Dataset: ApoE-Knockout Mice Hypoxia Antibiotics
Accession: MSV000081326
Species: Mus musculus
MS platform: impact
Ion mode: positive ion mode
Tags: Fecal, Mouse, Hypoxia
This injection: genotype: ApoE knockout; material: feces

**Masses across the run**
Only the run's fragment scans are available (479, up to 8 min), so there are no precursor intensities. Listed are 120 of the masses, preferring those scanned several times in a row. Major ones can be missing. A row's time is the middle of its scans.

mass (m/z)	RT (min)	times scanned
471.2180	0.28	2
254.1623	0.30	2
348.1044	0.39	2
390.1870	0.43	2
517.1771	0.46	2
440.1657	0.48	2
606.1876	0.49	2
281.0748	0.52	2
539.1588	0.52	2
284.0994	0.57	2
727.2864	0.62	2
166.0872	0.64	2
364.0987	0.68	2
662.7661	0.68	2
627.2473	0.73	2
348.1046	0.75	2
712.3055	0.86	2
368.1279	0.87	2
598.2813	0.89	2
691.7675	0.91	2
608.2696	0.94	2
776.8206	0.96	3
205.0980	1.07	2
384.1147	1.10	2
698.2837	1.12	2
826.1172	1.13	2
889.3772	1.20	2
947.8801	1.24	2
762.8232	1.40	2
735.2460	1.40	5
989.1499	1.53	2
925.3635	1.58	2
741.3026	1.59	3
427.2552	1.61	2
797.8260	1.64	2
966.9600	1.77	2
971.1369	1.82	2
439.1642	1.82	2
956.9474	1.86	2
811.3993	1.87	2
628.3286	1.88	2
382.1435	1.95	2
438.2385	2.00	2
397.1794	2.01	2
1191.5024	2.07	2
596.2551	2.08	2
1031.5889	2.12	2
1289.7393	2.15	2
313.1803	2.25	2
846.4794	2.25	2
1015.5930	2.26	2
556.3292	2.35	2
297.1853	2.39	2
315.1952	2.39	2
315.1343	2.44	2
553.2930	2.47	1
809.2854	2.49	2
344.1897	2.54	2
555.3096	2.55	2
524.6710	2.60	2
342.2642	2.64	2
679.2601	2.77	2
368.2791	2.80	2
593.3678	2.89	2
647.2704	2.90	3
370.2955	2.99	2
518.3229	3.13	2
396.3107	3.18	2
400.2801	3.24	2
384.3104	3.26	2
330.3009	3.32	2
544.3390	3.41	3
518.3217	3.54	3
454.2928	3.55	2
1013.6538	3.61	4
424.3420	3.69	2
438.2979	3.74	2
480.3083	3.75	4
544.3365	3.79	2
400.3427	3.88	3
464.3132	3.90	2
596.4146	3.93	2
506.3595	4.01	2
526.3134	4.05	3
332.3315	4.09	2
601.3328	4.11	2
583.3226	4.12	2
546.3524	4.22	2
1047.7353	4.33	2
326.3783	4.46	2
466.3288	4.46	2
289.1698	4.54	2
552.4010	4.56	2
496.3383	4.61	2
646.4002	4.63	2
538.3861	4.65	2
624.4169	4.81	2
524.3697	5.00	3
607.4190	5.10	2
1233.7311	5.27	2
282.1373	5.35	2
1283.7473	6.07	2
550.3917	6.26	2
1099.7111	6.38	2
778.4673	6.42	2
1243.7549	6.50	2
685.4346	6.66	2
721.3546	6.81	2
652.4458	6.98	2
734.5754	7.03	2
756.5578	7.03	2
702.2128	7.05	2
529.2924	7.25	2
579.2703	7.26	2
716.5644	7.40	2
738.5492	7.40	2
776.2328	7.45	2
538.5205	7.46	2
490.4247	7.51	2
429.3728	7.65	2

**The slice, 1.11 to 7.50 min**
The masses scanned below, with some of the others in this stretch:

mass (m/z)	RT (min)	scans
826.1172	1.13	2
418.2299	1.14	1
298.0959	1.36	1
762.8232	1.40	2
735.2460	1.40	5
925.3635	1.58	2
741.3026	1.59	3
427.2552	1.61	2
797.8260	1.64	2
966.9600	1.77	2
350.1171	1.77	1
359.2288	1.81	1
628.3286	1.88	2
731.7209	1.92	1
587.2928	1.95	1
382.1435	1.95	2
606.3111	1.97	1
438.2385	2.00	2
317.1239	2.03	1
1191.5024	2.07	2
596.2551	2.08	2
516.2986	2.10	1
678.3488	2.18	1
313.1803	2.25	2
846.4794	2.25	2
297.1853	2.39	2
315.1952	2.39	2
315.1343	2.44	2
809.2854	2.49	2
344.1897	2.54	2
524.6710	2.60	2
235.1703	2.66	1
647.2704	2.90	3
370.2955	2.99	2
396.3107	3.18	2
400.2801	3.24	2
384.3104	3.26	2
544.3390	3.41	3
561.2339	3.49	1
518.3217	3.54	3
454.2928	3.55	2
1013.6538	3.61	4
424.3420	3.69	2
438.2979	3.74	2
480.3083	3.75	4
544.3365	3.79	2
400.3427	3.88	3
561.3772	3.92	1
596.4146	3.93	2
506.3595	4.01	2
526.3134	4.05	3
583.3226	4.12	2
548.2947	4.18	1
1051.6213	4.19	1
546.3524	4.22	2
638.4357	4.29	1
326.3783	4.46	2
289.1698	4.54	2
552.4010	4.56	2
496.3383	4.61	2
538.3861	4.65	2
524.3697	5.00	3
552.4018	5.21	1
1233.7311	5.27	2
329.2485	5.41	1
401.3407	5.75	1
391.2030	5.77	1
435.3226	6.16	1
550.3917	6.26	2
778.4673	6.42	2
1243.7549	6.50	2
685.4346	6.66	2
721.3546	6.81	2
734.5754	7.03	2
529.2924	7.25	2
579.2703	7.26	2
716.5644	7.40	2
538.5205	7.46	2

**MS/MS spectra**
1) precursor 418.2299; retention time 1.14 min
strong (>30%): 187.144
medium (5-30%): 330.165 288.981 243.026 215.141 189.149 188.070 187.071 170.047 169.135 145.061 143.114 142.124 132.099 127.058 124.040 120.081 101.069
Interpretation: Low-mass fragments fit 142.124 C8H16NO+, 124.040 C6H6NO2+, 120.081 C8H10N+. No confident formula. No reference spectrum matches.

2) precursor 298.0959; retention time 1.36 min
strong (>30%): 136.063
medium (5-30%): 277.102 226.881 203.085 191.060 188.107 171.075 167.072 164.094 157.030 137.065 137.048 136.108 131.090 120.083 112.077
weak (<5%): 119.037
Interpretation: C11H16N5O3S+; most likely C11H15N5O3S as [M+H]+. No structure assigned. Confidence 0.92.
Assigned peaks: 203.085: C8H15N2O2S+ | 191.060: C5H11N4O2S+ | 164.094: C7H10N5+ | 137.048: C7H7NO2+• | 136.063: C5H6N5+
Possible structures for C11H15N5O3S [M+H]+ (probability): 5'-methylthioadenosine, CSCC1OC(n2cnc3c(N)ncnc32)C(O)C1O, p=0.26 | CC1(n2cnc3c(N)ncnc32)OC(CO)C(O)C1S, p=0.03 | none of these, p=0.71

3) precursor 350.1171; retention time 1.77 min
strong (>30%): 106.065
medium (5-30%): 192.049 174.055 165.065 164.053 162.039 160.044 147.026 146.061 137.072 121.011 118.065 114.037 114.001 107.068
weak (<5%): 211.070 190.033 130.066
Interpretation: Ampicillin, C16H19N3O4S, [M+H]+, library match (level 2). SMILES OC(=O)C1N2C(=O)C(NC(=O)C(N)c3ccccc3)C2SC1(C)C. Compound class: Lactams.
Assigned peaks: 211.070: C9H11N2O4+ | 192.049: C10H10NOS+ | 190.033: C10H8NOS+ | 174.055: C10H8NO2+ | 165.065: C8H9N2O2+ | 164.053: C9H10NS+ | 160.044: C6H10NO2S+ | 147.026: C9H7S+ | 146.061: C9H8NO+ | 137.072: C7H9N2O+ | 121.011: C7H5S+ | 118.065: C8H8N+ | 114.037: C5H8NS+ | 114.001: C4H4NOS+ | 106.065: C7H8N+ (*C(N)c1ccccc1)

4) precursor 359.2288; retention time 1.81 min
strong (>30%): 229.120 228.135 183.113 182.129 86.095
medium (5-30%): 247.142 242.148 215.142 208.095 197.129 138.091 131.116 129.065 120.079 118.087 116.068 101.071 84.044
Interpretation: C16H31N4O5+; most likely C16H30N4O5 as [M+H]+. No structure assigned. Confidence 0.95. Likely class: Carboxylic acids and derivatives.
Assigned peaks: 229.120: C10H17N2O4+ | 228.135: C10H18N3O3+ | 197.129: C10H17N2O2+ | 183.113: C9H15N2O2+ | 182.129: C9H16N3O+ | 138.091: C8H12NO+ | 129.065: C5H9N2O2+ | 118.087: C5H12NO2+ | 101.071: C4H9N2O+ | 84.044: C4H6NO+
Possible structures for C16H30N4O5 [M+H]+ (probability): Ile-Gln-Val, CCC(C)C(N)C(=O)NC(CCC(N)=O)C(=O)NC(C(=O)O)C(C)C, p=0.18 | Leu-Gln-Val, CC(C)CC(N)C(=O)NC(CCC(N)=O)C(=O)NC(C(=O)O)C(C)C, p=0.09 | none of these, p=0.73

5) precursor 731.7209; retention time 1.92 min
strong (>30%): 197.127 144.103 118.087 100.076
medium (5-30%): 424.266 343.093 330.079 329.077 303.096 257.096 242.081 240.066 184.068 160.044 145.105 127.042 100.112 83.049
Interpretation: Low-mass fragments fit 144.103 C7H14NO2+, 118.087 C5H12NO2+, 100.112 C6H14N+. No confident formula. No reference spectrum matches.

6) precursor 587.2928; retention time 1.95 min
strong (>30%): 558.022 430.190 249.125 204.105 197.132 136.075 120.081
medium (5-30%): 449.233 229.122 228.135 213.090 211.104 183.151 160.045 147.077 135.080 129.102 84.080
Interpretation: Low-mass fragments fit 120.081 C8H10N+, 84.080 C5H10N+. Commonly read as 120.081 (phenylalanine immonium), 84.080 (lysine or pipecolate immonium), though other structures fit. No confident formula. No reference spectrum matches.

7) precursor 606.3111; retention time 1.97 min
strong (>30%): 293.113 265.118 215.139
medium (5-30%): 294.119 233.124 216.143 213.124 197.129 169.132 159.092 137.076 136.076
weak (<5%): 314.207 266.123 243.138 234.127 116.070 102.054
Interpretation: C29H44N5O9+; most likely C29H43N5O9 as [M+H]+. No structure assigned. Confidence 0.96.
Assigned peaks: 314.207: C15H28N3O4+ | 293.113: C14H17N2O5+ | 265.118: C13H17N2O4+ | 243.138: C16H19O2+ | 234.127: C17H16N+ | 233.124: C8H17N4O4+ | 215.139: C10H19N2O3+ | 213.124: C10H17N2O3+ | 197.129: C10H17N2O2+ | 159.092: C10H11N2+ | 136.076: C8H10NO+
Possible structures for C29H43N5O9 [M+H]+ (probability): CC(C)C(NC(=O)C1CCCN1C(=O)C(NC(=O)C(CCC(=O)O)NC(=O)C(N)Cc1ccc(O)cc1)C(C)C)C(=O)O (in silico), p=0.17 | none of these, p=0.83

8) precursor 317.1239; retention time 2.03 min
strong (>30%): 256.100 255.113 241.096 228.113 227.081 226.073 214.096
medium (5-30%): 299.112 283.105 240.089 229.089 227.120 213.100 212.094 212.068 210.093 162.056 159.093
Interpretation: C15H17N4O4+; most likely C15H16N4O4 as [M+H]+. No structure assigned. This scan alone may not settle the call. Confidence 0.89.
Assigned peaks: 241.096: C14H13N2O2+ | 240.089: C14H12N2O2+• | 228.113: C13H14N3O+ | 227.081: C13H11N2O2+ | 226.073: C13H10N2O2+• | 214.096: C9H14N2O4+• | 212.094: C13H12N2O+• | 212.068: C8H10N3O4+ | 210.093: C14H12NO+ | 162.056: C9H8NO2+ | 159.093: C10H11N2+

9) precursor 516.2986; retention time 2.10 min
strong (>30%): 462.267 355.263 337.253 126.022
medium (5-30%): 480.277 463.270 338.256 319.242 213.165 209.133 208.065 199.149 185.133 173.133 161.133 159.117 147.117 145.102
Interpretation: Ion formula C26H46NO7S+; adduct and structure open. Confidence 1.00.
Assigned peaks: 480.277: C26H42NO5S+ | 462.267: C26H40NO4S+ | 355.263: C24H35O2+ | 337.253: C24H33O+ | 319.242: C24H31+ | 213.165: C16H21+ | 209.133: C16H17+ | 208.065: C7H14NO4S+ | 199.149: C15H19+ | 185.133: C14H17+ | 173.133: C13H17+ | 161.133: C12H17+ | 159.117: C12H15+ | 147.117: C11H15+ | 145.102: C11H13+ | 126.022: C2H8NO3S+

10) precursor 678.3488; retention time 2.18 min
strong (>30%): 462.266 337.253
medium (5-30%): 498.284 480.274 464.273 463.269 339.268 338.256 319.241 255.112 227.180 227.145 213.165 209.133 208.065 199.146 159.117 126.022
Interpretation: [M+H]+ of C32H55NO12S; a weak lead is CC(CCC(=O)NCCS(=O)(=O)O)C1CCC2C3C(O)CC4CC(OC5OC(CO)C(O)C(O)C5O)CCC4(C)C3CC(O)C12C or something close to it. Confidence 0.52. Likely class: Steroids and steroid derivatives.
Assigned peaks: 498.284: C29H40NO6+ | 480.274: C29H38NO5+ | 339.268: C24H35O+ | 337.253: C24H33O+ | 319.241: C24H31+ | 227.180: C17H23+ | 227.145: C16H19O+ | 213.165: C16H21+ | 209.133: C16H17+ | 208.065: C7H14NO4S+ | 159.117: C12H15+ | 126.022: C2H8NO3S+
Possible structures for C32H55NO12S [M+H]+ (probability): CC(CCC(=O)NCCS(=O)(=O)O)C1CCC2C3C(O)CC4CC(OC5OC(CO)C(O)C(O)C5O)CCC4(C)C3CC(O)C12C, p=0.43 | none of these, p=0.57

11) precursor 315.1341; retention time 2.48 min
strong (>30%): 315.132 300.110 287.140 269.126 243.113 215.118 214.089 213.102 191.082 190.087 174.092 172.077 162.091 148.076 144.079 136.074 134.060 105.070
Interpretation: C17H19N2O4+; most likely C17H18N2O4 as [M+H]+. No structure assigned. Confidence 0.77.
Assigned peaks: 315.132: C17H19N2O4+ precursor | 300.110: C16H16N2O4+• | 287.140: C16H19N2O3+ | 243.113: C14H15N2O2+ | 215.118: C13H15N2O+ | 213.102: C13H13N2O+ | 191.082: C10H11N2O2+ | 190.087: C11H12NO2+ | 174.092: C11H12NO+ | 172.077: C11H10NO+ | 162.091: C10H12NO+ | 148.076: C9H10NO+ | 134.060: C8H8NO+ | 105.070: C8H9+

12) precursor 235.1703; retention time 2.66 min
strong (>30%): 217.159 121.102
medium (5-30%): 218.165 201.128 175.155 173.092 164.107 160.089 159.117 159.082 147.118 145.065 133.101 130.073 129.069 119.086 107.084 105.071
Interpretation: Ion formula C15H23O2+; adduct and structure open. Confidence 0.97.
Assigned peaks: 217.159: C15H21O+ | 201.128: C14H17O+ | 160.089: C11H12O+• | 159.117: C12H15+ | 147.118: C11H15+ | 133.101: C10H13+ | 129.069: C10H9+ | 121.102: C9H13+ | 119.086: C9H11+

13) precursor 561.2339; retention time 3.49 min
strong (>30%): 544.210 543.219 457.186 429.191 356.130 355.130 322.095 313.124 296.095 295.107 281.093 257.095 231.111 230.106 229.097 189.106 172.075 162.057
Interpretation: Tentative composition C30H33N4O7+. Confidence 0.53.
Assigned peaks: 544.210: C30H30N3O7+ | 457.186: C26H25N4O4+ | 356.130: C23H18NO3+ | 355.130: C19H19N2O5+ | 322.095: C18H14N2O4+• | 313.124: C22H17O2+ | 296.095: C20H12N2O+• | 295.107: C17H15N2O3+ | 281.093: C16H13N2O3+ | 230.106: C13H14N2O2+• | 229.097: C13H13N2O2+ | 172.075: C11H10NO+

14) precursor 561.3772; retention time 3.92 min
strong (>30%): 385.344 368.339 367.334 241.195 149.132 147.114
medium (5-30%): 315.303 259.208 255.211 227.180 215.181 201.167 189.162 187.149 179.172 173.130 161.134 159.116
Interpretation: Tentative composition C33H53O7+.

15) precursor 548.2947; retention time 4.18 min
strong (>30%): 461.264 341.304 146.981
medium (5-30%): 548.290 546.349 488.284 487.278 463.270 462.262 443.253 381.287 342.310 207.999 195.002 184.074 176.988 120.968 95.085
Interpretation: Tentatively the lipid LPS 18:0 (C24H48NO9P, [M+Na]+). Confidence 0.63.
Assigned peaks: 548.290: C24H48NNaO9P+ precursor | 487.278: C23H45NaO7P+ | 443.253: C21H41NaO6P+ | 341.304: C21H41O3+ | 207.999: C3H8NNaO6P+ | 146.981: C2H5NaO4P+ | 120.968: C2H2O4P+ | 95.085: C7H11+

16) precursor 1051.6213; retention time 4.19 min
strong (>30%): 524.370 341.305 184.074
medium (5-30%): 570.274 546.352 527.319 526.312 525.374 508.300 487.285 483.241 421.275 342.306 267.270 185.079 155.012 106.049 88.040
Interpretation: Comes out with scan 15, and the two masses fit one molecule, C24H48NO9P, as [M+Na]+ there and [2M+H]+ here. So this ion is probably C48H97N2O18P2+.
Assigned peaks: 341.305: C21H41O3+ | 267.270: C18H35O+ | 184.074: C5H15NO4P+ | 88.040: C3H6NO2+

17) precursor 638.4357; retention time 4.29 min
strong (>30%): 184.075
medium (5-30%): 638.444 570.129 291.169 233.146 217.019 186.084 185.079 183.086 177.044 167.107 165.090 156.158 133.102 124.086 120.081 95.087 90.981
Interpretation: Low-mass fragments fit 133.102 C10H13+, 120.081 C8H10N+. No confident formula. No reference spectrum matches.

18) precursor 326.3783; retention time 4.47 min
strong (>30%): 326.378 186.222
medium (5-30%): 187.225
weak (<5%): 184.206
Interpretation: [M]+ of C22H48N; probably Didecyl-dimethylammonium, CCCCCCCCCC[N+](C)(C)CCCCCCCCCC or a near isomer. Confidence 0.76. Likely class: Organonitrogen compounds. This scan alone may not settle the call.
Assigned peaks: 326.378: C22H48N+ precursor | 186.222: C12H28N+ | 184.206: C12H26N+
Possible structures for C22H48N [M]+ (probability): Didecyl-dimethylammonium, CCCCCCCCCC[N+](C)(C)CCCCCCCCCC, p=0.27 | none of these, p=0.73

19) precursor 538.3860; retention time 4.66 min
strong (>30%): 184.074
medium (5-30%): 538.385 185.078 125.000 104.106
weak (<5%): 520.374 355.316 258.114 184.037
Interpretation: LPC 19:0, C27H56NO7P, [M+H]+; lysophosphatidylcholine by its class-specific fragments.
Assigned peaks: 538.385: C27H57NO7P+ precursor | 184.074: C5H15NO4P+ | 125.000: C2H6O4P+ | 104.106: C5H14NO+

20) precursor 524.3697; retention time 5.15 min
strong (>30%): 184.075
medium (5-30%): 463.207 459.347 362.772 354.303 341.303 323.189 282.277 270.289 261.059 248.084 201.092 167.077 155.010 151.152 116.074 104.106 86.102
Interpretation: Lipid: LPC 18:0 (C26H54NO7P, [M+H]+).
Assigned peaks: 354.303: C21H40NO3+ | 341.303: C21H41O3+ | 201.092: C13H13O2+ | 155.010: C3H8O5P+

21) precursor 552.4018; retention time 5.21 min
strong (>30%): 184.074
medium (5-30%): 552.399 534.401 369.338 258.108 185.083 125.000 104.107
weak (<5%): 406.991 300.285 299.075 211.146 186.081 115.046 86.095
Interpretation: Lipid: LPC 20:0 (C28H58NO7P, [M+H]+).
Assigned peaks: 552.399: C28H59NO7P+ precursor | 369.338: C23H45O3+ | 184.074: C5H15NO4P+ | 125.000: C2H6O4P+ | 104.107: C5H14NO+

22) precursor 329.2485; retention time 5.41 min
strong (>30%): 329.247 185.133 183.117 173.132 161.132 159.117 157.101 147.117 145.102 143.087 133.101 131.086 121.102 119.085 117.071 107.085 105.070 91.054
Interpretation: Tentative: FA 22:6 (C22H32O2, [M+H]+). The chain is known only by its carbons and double bonds. Compound class: fatty acid.
Assigned peaks: 329.247: C22H33O2+ precursor | 185.133: C14H17+ | 183.117: C14H15+ | 173.132: C13H17+ | 161.132: C12H17+ | 159.117: C12H15+ | 157.101: C12H13+ | 147.117: C11H15+ | 145.102: C11H13+ | 133.101: C10H13+ | 131.086: C10H11+ | 121.102: C9H13+ | 119.085: C9H11+ | 117.071: C9H9+ | 107.085: C8H11+ | 105.070: C8H9+ | 91.054: C7H7+

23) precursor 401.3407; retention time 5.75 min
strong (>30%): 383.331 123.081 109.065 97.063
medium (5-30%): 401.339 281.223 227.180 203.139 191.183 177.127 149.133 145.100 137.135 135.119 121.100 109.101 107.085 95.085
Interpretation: C27H45O2+; most likely C27H44O2 as [M+H]+. No structure assigned. Confidence 0.94.
Assigned peaks: 401.339: C27H45O2+ precursor | 383.331: C27H43O+ | 227.180: C17H23+ | 177.127: C12H17O+ | 149.133: C11H17+ | 145.100: C11H13+ | 123.081: C8H11O+ | 121.100: C9H13+ | 109.101: C8H13+ | 109.065: C7H9O+ | 107.085: C8H11+ | 95.085: C7H11+
Possible structures for C27H44O2 [M+H]+ (probability): CC(C)CC(O)CC(C)C1CCC2C3CCC4=CC(=O)CCC4(C)C3CCC12C, p=0.20 | CC(C)CCCC(C)C1(O)CCC2C3CCC4=CC(=O)CCC4(C)C3CCC21C, p=0.06 | CC(C)CCC(O)C(C)C1CCC2C3CCC4=CC(=O)CCC4(C)C3CCC12C, p=0.05 | CC(C)C(O)CCC(C)C1CCC2C3CCC4=CC(=O)CCC4(C)C3CCC12C (in silico), p=0.03 | CC(C)CCCC(C)(O)C1CCC2C3CC=C4CC(=O)CCC4(C)C3CCC21C (in silico), p=0.03 | none of these, p=0.63

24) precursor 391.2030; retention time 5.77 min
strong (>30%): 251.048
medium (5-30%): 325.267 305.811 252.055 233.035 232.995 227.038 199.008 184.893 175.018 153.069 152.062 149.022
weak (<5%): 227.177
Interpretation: Formula C22H31O4P, ion [M+H]+. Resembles Isodecyl diphenyl phosphate (CC(C)CCCCCCCOP(=O)(Oc1ccccc1)Oc1ccccc1) but not peak for peak; possibly an isomer.
Assigned peaks: 251.048: C12H12O4P+ | 233.035: C12H10O3P+ | 153.069: C12H9+ | 152.062: C12H8+•

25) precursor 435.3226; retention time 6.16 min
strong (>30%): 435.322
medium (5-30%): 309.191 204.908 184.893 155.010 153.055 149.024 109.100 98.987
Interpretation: Tentative composition C23H48O5P+.

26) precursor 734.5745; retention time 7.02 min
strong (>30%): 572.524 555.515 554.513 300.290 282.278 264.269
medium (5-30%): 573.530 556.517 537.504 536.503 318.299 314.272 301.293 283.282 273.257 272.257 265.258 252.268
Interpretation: C40H80NO10+; most likely C40H79NO10 as [M+H]+. No structure assigned. Confidence 0.94. Likely class: Sphingolipids.
Assigned peaks: 572.524: C34H70NO5+ | 554.513: C34H68NO4+ | 536.503: C34H66NO3+ | 318.299: C18H40NO3+ | 300.290: C18H38NO2+ | 282.278: C18H36NO+ | 273.257: C20H33+ | 272.257: C16H34NO2+ | 264.269: C18H34N+ | 252.268: C17H34N+

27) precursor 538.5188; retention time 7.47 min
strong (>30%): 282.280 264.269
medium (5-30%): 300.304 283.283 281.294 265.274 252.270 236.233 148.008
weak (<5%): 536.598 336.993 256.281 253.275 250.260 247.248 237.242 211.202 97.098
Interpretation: [M+H]+ of Cer 18:1;O2/16:0, C34H67NO3 (rule-based lipid annotation).
Assigned peaks: 282.280: C18H36NO+ | 264.269: C18H34N+ | 252.270: C17H34N+

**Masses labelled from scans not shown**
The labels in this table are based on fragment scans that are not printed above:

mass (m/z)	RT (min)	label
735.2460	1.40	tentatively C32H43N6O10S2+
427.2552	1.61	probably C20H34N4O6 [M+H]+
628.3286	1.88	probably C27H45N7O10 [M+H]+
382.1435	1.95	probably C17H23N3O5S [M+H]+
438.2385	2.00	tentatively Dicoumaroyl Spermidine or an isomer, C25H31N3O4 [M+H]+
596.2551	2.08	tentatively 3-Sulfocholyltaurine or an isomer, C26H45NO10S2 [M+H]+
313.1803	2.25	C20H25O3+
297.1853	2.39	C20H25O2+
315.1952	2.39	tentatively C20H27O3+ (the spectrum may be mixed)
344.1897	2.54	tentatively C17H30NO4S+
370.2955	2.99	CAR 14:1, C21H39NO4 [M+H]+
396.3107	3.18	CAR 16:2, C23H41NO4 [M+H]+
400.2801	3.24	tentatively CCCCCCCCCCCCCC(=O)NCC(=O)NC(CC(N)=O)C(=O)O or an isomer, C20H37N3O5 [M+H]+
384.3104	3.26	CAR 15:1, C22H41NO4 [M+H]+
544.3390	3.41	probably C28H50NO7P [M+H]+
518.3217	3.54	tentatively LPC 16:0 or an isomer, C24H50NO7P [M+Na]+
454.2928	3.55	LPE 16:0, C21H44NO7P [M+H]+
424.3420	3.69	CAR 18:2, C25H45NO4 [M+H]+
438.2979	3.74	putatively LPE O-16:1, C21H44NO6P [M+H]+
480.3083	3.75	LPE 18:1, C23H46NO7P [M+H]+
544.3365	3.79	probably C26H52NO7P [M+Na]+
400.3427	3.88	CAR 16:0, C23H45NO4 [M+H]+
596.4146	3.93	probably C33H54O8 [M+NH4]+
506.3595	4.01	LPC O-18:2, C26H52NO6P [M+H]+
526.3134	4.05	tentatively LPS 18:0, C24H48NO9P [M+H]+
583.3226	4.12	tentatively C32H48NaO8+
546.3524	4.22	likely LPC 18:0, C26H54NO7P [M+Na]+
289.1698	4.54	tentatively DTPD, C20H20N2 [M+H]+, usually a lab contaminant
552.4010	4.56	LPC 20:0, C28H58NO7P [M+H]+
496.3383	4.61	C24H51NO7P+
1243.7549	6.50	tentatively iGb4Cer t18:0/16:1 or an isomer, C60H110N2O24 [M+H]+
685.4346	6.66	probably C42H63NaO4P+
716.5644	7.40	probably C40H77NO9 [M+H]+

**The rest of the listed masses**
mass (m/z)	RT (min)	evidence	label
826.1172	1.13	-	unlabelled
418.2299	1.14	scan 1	unlabelled
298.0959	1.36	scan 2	probably C11H15N5O3S [M+H]+
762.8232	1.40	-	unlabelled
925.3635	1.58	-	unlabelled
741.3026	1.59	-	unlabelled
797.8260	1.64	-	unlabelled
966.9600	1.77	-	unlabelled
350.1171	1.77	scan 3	putatively Ampicillin, C16H19N3O4S [M+H]+
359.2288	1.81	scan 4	probably C16H30N4O5 [M+H]+
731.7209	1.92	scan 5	unlabelled
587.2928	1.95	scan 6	unlabelled
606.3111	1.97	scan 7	probably C29H43N5O9 [M+H]+
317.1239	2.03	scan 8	probably C15H16N4O4 [M+H]+
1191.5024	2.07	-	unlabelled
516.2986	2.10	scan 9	C26H46NO7S+
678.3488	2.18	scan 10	tentatively CC(CCC(=O)NCCS(=O)(=O)O)C1CCC2C3C(O)CC4CC(OC5OC(CO)C(O)C(O)C5O)CCC4(C)C3CC(O)C12C or an isomer, C32H55NO12S [M+H]+
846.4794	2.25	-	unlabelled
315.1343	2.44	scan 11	probably C17H18N2O4 [M+H]+
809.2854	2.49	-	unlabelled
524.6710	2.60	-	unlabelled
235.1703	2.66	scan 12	C15H23O2+
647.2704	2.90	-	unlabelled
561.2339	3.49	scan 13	tentatively C30H33N4O7+
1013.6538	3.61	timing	probably [2M+Na]+ of the molecule that gives 518.3217 (tentatively LPC 16:0 or an isomer)
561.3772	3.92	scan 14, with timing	probably [M+H-H2O]+ of the molecule that gives 596.4146 (C33H54O8)
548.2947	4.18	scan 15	tentatively LPS 18:0, C24H48NO9P [M+Na]+
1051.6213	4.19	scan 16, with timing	probably [2M+H]+ of the molecule that gives 548.2947 (tentatively LPS 18:0)
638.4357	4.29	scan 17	unlabelled
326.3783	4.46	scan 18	likely Didecyl-dimethylammonium or an isomer, C22H48N [M]+, usually a lab contaminant
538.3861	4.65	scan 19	LPC 19:0, C27H56NO7P [M+H]+
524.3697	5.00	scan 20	LPC 18:0, C26H54NO7P [M+H]+
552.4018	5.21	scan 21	LPC 20:0, C28H58NO7P [M+H]+
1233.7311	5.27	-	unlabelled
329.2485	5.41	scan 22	tentatively FA 22:6 or an isomer, C22H32O2 [M+H]+
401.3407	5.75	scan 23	probably C27H44O2 [M+H]+
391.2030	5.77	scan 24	tentatively Isodecyl diphenyl phosphate or an isomer, C22H31O4P [M+H]+, usually a lab contaminant
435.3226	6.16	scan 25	tentatively C23H48O5P+
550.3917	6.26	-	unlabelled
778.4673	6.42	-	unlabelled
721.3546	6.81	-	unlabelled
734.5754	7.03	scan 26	probably C40H79NO10 [M+H]+
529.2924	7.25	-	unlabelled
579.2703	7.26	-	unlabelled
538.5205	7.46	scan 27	Cer 18:1;O2/16:0, C34H67NO3 [M+H]+

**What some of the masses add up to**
- At 3.54 min, 2 masses probably come from one molecule, tentatively LPC 16:0 or an isomer (C24H50NO7P): 518.3217 [M+Na]+ and 1013.6538 [2M+Na]+.
- At 3.93 min, 2 masses probably come from one molecule, C33H54O8: 596.4146 [M+NH4]+ and 561.3772 [M+H-H2O]+.
- At 4.18 min, 2 masses probably come from one molecule, tentatively LPS 18:0 (C24H48NO9P): 548.2947 [M+Na]+ and 1051.6213 [2M+H]+.